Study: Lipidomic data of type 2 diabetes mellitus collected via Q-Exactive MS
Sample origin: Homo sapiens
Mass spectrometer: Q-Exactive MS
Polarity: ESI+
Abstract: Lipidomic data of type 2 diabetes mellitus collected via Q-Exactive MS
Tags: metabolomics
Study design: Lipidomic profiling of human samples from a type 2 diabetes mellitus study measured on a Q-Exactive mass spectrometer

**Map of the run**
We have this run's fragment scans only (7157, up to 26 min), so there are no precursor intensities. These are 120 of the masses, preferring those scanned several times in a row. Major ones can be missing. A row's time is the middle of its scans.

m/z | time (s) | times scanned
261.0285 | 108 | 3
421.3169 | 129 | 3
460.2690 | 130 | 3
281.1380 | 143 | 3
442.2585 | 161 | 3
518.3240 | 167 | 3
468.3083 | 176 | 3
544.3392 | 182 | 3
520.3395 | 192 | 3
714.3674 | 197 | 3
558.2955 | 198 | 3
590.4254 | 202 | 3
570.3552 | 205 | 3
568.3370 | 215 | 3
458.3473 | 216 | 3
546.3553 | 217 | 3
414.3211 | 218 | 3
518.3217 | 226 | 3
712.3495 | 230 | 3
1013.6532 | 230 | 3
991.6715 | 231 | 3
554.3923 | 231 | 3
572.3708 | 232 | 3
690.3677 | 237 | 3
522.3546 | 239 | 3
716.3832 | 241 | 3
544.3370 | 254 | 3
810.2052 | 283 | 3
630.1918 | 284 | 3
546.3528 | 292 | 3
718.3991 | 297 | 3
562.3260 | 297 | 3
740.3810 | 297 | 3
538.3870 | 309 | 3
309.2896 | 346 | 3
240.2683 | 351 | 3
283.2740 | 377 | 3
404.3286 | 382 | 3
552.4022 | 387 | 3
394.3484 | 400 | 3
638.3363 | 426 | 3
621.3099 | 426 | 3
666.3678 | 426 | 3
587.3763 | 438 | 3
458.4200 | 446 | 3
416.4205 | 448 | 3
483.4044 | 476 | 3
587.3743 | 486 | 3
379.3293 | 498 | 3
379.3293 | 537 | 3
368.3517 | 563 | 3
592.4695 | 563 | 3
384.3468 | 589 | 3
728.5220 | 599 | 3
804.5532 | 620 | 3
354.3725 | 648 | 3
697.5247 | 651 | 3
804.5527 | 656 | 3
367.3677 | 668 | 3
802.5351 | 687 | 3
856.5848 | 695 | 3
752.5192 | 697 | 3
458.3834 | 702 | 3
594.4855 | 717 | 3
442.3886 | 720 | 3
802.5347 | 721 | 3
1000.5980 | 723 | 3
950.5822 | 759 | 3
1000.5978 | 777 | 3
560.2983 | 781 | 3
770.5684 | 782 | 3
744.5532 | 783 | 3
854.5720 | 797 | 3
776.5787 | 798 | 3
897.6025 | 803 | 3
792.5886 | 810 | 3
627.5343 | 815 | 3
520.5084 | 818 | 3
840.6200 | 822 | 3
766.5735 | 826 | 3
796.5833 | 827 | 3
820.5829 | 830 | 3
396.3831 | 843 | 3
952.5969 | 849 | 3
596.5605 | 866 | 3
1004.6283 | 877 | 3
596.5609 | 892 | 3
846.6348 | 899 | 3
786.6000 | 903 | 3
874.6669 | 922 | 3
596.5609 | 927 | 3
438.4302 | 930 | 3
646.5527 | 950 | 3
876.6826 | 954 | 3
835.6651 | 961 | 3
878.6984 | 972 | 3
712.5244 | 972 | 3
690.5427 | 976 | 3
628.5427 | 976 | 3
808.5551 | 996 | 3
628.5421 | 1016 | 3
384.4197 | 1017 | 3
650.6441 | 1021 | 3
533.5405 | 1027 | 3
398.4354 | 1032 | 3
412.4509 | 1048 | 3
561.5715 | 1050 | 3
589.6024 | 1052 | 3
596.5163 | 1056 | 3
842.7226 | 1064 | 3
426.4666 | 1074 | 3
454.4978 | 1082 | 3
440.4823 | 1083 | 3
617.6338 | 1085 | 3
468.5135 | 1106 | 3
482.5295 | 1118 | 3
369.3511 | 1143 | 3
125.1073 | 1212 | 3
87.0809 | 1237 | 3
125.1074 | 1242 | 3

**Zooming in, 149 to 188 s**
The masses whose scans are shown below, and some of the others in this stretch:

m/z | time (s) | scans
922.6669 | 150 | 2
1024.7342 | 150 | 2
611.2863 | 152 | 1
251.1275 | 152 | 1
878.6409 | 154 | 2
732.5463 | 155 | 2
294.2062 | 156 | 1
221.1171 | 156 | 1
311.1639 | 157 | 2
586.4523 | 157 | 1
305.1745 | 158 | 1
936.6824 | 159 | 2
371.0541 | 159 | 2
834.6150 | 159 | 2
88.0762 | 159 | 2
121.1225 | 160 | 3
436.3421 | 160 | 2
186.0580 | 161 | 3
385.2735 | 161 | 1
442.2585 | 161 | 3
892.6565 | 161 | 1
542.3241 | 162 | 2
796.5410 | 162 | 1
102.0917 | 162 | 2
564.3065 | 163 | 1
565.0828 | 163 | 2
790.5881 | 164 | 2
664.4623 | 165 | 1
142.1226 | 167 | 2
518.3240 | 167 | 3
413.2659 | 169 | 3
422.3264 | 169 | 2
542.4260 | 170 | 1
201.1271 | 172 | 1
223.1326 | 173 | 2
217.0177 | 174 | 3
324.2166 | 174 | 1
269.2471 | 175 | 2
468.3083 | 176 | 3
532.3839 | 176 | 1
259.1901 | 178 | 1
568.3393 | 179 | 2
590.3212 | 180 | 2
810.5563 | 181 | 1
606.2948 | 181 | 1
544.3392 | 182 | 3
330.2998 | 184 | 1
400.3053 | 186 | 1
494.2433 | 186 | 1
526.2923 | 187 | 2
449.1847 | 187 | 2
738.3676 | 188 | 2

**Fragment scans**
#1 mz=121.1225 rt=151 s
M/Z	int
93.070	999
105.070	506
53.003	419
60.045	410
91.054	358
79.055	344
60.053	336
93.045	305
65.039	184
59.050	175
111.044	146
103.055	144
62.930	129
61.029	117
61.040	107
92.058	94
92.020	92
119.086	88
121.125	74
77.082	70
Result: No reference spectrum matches. No formula scored well.

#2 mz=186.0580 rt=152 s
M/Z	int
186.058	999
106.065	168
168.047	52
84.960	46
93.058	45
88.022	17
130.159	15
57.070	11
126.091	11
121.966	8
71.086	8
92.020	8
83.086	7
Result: Best ion formula, uncertain: C8H12NO2S+.
Annotated peaks: 57.070: C4H9+ loss of C4H3NO2S | 71.086: C5H11+ loss of C3HNO2S | 83.086: C6H11+ loss of C2HNO2S | 88.022: C3H6NS+ loss of C5H6O2 | 93.058: C6H7N+• | 106.065: C7H8N+ loss of CH4O2S | 126.091: C7H12NO+ loss of COS | 168.047: C8H10NOS+ loss of H2O | 186.058: C8H12NO2S+ precursor

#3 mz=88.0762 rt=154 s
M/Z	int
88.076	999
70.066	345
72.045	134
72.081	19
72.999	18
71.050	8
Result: Ion C4H10NO+, likely [M+H]+ of C4H9NO; structure open.
Annotated peaks: 70.066: C4H8N+ loss of H2O | 72.045: C3H6NO+ loss of CH4 | 88.076: C4H10NO+ precursor

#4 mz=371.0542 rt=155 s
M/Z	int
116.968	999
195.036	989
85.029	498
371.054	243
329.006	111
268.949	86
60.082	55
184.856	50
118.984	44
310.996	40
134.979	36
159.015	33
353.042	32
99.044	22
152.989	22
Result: Likely metal adduct ion. This scan alone may not settle the call.

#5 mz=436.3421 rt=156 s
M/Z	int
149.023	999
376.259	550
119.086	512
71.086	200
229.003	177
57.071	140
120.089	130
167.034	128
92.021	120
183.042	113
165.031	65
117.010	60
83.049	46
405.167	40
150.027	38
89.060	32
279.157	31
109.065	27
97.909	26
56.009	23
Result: Ion C26H46NO4+, likely [M+NH4]+ of C26H42O4; structure open. Class: Benzene and substituted derivatives.
Annotated peaks: 57.071: C4H9+ | 71.086: C5H11+ | 83.049: C5H7O+ | 119.086: C9H11+ | 149.023: C8H5O3+ | 167.034: C8H7O4+

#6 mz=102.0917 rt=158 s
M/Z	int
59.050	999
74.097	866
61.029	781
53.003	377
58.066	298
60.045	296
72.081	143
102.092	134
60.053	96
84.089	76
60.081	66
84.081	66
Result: Best ion formula, uncertain: C5H12NO+.
Annotated peaks: 58.066: C3H8N+ loss of C2H4O | 59.050: C3H7O+ loss of C2H5N | 60.045: C2H6NO+ loss of C3H6 | 60.081: C3H10N+ loss of C2H2O | 72.081: C4H10N+ loss of CH2O | 74.097: C4H12N+ loss of CO | 84.081: C5H10N+ loss of H2O | 102.092: C5H12NO+ precursor

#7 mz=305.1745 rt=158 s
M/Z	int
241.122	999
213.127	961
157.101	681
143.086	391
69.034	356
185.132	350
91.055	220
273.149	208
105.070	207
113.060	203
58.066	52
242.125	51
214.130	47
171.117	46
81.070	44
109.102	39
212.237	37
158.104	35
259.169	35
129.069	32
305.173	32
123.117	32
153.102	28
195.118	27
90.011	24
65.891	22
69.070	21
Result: Composition C18H25O4+; not identified further.
Annotated peaks: 69.034: C4H5O+ | 81.070: C6H9+ | 91.055: C7H7+ | 105.070: C8H9+ | 113.060: C6H9O2+ loss of C12H16O2 | 143.086: C11H11+ loss of C7H14O4 | 157.101: C12H13+ loss of C6H12O4 | 171.117: C13H15+ loss of C5H10O4 | 185.132: C14H17+ loss of C4H8O4 | 213.127: C15H17O+ loss of C3H8O3 | 273.149: C17H21O3+ loss of CH4O | 305.173: C18H25O4+ precursor

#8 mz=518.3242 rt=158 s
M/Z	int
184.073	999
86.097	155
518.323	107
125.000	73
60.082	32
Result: Ion C26H49NO7P+, likely [M+H]+ of C26H48NO7P; structure open. Class: Glycerophospholipids.
Annotated peaks: 86.097: C5H12N+ | 125.000: C2H6O4P+ | 184.073: C5H15NO4P+ | 518.323: C26H49NO7P+ precursor

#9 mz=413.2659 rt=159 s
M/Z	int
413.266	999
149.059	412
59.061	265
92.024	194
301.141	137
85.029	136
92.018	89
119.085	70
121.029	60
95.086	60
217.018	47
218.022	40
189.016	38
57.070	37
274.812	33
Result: Best ion formula, uncertain: C24H38NaO4+. This scan alone may not settle the call.
Annotated peaks: 57.070: C4H9+ | 85.029: C4H5O2+ | 95.086: C7H11+ | 119.085: C9H11+ | 121.029: C7H5O2+ | 149.059: C9H9O2+ | 189.016: C8H6NaO4+ | 301.141: C16H22NaO4+ loss of C8H16 | 413.266: C24H38NaO4+ precursor

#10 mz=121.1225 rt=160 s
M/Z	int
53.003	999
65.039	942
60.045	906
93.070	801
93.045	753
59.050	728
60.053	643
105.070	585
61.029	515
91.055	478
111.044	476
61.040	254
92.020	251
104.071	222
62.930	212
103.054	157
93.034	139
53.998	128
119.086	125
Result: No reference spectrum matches. No formula scored well.

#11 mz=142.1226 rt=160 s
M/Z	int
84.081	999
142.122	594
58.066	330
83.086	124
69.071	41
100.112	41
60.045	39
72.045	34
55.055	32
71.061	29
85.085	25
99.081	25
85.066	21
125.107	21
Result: Ion C8H16NO+, likely [M+H]+ of C8H15NO; structure open.
Annotated peaks: 58.066: C3H8N+ loss of C5H8O | 69.071: C5H9+ loss of C3H7NO | 83.086: C6H11+ loss of C2H5NO | 84.081: C5H10N+ loss of C3H6O | 100.112: C6H14N+ loss of C2H2O | 142.122: C8H16NO+ precursor

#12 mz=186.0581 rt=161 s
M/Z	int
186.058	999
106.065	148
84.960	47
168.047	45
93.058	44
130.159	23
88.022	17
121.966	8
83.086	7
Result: Best ion formula, uncertain: C8H12NO2S+.
Annotated peaks: 83.086: C6H11+ loss of C2HNO2S | 88.022: C3H6NS+ loss of C5H6O2 | 93.058: C6H7N+• | 106.065: C7H8N+ loss of CH4O2S | 168.047: C8H10NOS+ loss of H2O | 186.058: C8H12NO2S+ precursor

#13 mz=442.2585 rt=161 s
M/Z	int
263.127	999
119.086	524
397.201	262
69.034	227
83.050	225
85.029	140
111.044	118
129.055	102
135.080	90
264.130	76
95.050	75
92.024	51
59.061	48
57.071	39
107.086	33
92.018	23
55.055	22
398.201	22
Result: Best ion formula, uncertain: C26H36NO5+. Another ion of the same compound would help confirm this.
Annotated peaks: 69.034: C4H5O+ | 83.050: C5H7O+ | 85.029: C4H5O2+ | 95.050: C6H7O+ | 111.044: C6H7O2+ | 119.086: C9H11+ | 129.055: C6H9O3+ | 135.080: C9H11O+ | 397.201: C24H29O5+ loss of C2H7N

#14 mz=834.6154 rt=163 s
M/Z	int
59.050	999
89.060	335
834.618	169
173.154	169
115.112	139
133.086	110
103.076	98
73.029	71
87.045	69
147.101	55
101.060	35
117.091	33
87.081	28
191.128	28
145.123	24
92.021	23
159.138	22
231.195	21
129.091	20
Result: Ion C41H88NO15+, likely [M+NH4]+ of C41H84O15; structure open.
Annotated peaks: 59.050: C3H7O+ | 73.029: C3H5O2+ | 87.045: C4H7O2+ | 89.060: C4H9O2+ | 103.076: C5H11O2+ | 115.112: C7H15O+ | 133.086: C6H13O3+ | 147.101: C7H15O3+ | 173.154: C10H21O2+ | 834.618: C41H88NO15+ precursor

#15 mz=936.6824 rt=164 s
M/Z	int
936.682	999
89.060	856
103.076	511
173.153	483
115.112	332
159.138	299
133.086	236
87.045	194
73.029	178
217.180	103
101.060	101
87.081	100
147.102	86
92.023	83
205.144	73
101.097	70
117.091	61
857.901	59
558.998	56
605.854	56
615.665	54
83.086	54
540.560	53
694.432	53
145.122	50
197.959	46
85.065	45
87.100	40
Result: Best ion formula, uncertain: C46H98NO17+. This spectrum alone may not be enough to confirm it.
Annotated peaks: 73.029: C3H5O2+ | 83.086: C6H11+ | 85.065: C5H9O+ | 87.045: C4H7O2+ | 87.081: C5H11O+ | 89.060: C4H9O2+ | 101.060: C5H9O2+ | 101.097: C6H13O+ | 103.076: C5H11O2+ | 115.112: C7H15O+ | 117.091: C6H13O2+ | 133.086: C6H13O3+ | 145.122: C8H17O2+ | 147.102: C7H15O3+ | 159.138: C9H19O2+ | 173.153: C10H21O2+ | 205.144: C10H21O4+ | 217.180: C12H25O3+ | 936.682: C46H98NO17+ precursor

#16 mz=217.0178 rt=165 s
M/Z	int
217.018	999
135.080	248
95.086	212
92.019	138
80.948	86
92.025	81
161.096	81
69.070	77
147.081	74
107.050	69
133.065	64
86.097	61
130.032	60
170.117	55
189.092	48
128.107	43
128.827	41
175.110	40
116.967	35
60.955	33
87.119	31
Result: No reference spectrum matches. No formula scored well. Low-mass fragments fit 107.050 C7H7O+, 92.025 C4H2N3+.

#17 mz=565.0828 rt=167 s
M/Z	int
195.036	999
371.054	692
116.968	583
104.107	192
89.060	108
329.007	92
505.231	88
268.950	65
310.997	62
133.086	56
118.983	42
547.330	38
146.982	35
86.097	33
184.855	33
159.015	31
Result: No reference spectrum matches. No formula scored well. Low-mass fragments fit 104.107 C5H14NO+, 89.060 C4H9O2+. Commonly read as 104.107 (choline), though other structures fit.

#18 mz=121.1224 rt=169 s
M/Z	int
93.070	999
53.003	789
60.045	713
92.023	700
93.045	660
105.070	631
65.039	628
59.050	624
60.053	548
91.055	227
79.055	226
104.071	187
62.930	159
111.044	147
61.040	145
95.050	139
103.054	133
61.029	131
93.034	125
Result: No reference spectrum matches. No formula scored well.

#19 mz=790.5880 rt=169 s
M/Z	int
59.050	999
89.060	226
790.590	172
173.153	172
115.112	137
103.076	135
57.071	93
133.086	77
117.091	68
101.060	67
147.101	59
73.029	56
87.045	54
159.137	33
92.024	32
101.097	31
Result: Ion C39H84NO14+, likely [M+NH4]+ of C39H80O14; structure open.
Annotated peaks: 57.071: C4H9+ | 59.050: C3H7O+ | 73.029: C3H5O2+ | 87.045: C4H7O2+ | 89.060: C4H9O2+ | 101.060: C5H9O2+ | 103.076: C5H11O2+ | 115.112: C7H15O+ | 117.091: C6H13O2+ | 133.086: C6H13O3+ | 147.101: C7H15O3+ | 790.590: C39H84NO14+ precursor

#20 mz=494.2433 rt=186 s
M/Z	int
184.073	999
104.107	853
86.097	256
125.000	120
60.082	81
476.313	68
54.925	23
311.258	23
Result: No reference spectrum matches. No formula scored well. Low-mass fragments fit 104.107 C5H14NO+, 86.097 C5H12N+. Commonly read as 104.107 (choline), though other structures fit.

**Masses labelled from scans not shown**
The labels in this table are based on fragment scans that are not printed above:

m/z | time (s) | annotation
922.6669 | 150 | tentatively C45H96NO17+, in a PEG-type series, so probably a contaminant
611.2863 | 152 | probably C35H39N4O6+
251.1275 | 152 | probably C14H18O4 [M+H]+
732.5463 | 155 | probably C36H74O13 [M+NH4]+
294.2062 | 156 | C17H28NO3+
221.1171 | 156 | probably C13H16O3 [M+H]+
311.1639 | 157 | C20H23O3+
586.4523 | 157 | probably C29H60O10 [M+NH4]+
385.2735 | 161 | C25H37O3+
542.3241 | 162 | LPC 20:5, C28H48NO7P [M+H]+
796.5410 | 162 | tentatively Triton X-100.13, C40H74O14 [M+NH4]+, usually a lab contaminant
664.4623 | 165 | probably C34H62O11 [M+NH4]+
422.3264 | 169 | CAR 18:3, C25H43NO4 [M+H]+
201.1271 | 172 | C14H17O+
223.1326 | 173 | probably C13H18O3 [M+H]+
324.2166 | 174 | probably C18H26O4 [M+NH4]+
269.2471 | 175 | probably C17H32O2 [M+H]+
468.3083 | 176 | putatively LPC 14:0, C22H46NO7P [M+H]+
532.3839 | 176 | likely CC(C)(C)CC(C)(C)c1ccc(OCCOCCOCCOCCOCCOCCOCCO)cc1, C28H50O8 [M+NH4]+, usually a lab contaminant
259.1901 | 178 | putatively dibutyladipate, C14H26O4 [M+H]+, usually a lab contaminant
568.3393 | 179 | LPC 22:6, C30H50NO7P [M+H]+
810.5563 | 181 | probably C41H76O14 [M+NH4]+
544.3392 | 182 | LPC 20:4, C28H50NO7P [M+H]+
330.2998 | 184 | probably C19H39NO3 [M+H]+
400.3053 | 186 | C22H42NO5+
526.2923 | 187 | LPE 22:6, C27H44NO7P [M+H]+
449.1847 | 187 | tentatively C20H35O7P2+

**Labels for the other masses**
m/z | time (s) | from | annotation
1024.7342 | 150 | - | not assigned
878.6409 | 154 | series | likely a PEG-type polymer or detergent, in a series with steps of C2H4O
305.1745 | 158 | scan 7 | C18H25O4+
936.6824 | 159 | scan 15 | tentatively C46H98NO17+
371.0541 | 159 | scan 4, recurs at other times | probably a metal adduct ion (perhaps background, or a peak's tail)
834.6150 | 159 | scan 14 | probably C41H84O15 [M+NH4]+, in a PEG-type series, so probably a contaminant
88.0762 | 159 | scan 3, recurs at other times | probably C4H9NO [M+H]+ (perhaps background, or a peak's tail)
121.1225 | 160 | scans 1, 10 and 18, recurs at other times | not assigned (perhaps background, or a peak's tail)
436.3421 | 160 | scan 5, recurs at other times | probably C26H42O4 [M+NH4]+ (perhaps background, or a peak's tail)
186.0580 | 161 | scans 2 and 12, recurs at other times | tentatively C8H12NO2S+ (perhaps background, or a peak's tail)
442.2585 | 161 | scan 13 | tentatively C26H36NO5+
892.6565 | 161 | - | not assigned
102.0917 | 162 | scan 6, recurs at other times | tentatively C5H12NO+ (perhaps background, or a peak's tail)
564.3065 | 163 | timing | probably [M+Na]+ of the molecule that gives 542.3241 (LPC 20:5)
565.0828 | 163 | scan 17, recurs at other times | not assigned (perhaps background, or a peak's tail)
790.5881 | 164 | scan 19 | probably C39H80O14 [M+NH4]+, in a PEG-type series, so probably a contaminant
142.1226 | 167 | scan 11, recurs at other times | probably C8H15NO [M+H]+ (perhaps background, or a peak's tail)
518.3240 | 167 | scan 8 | probably C26H48NO7P [M+H]+
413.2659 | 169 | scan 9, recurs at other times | tentatively C24H38NaO4+ (perhaps background, or a peak's tail)
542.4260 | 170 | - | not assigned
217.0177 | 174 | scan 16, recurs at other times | not assigned (perhaps background, or a peak's tail)
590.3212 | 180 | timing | probably [M+Na]+ of the molecule that gives 568.3393 (LPC 22:6)
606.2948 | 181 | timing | probably [M+K]+ of the molecule that gives 568.3393 (LPC 22:6)
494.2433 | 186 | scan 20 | not assigned
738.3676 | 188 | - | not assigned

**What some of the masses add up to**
- At 162 s, 2 masses probably come from one molecule, LPC 20:5 (C28H48NO7P): 542.3241 [M+H]+ and 564.3065 [M+Na]+.
- At 179 s, 3 masses probably come from one molecule, LPC 22:6 (C30H50NO7P): 568.3393 [M+H]+, 590.3212 [M+Na]+ and 606.2948 [M+K]+.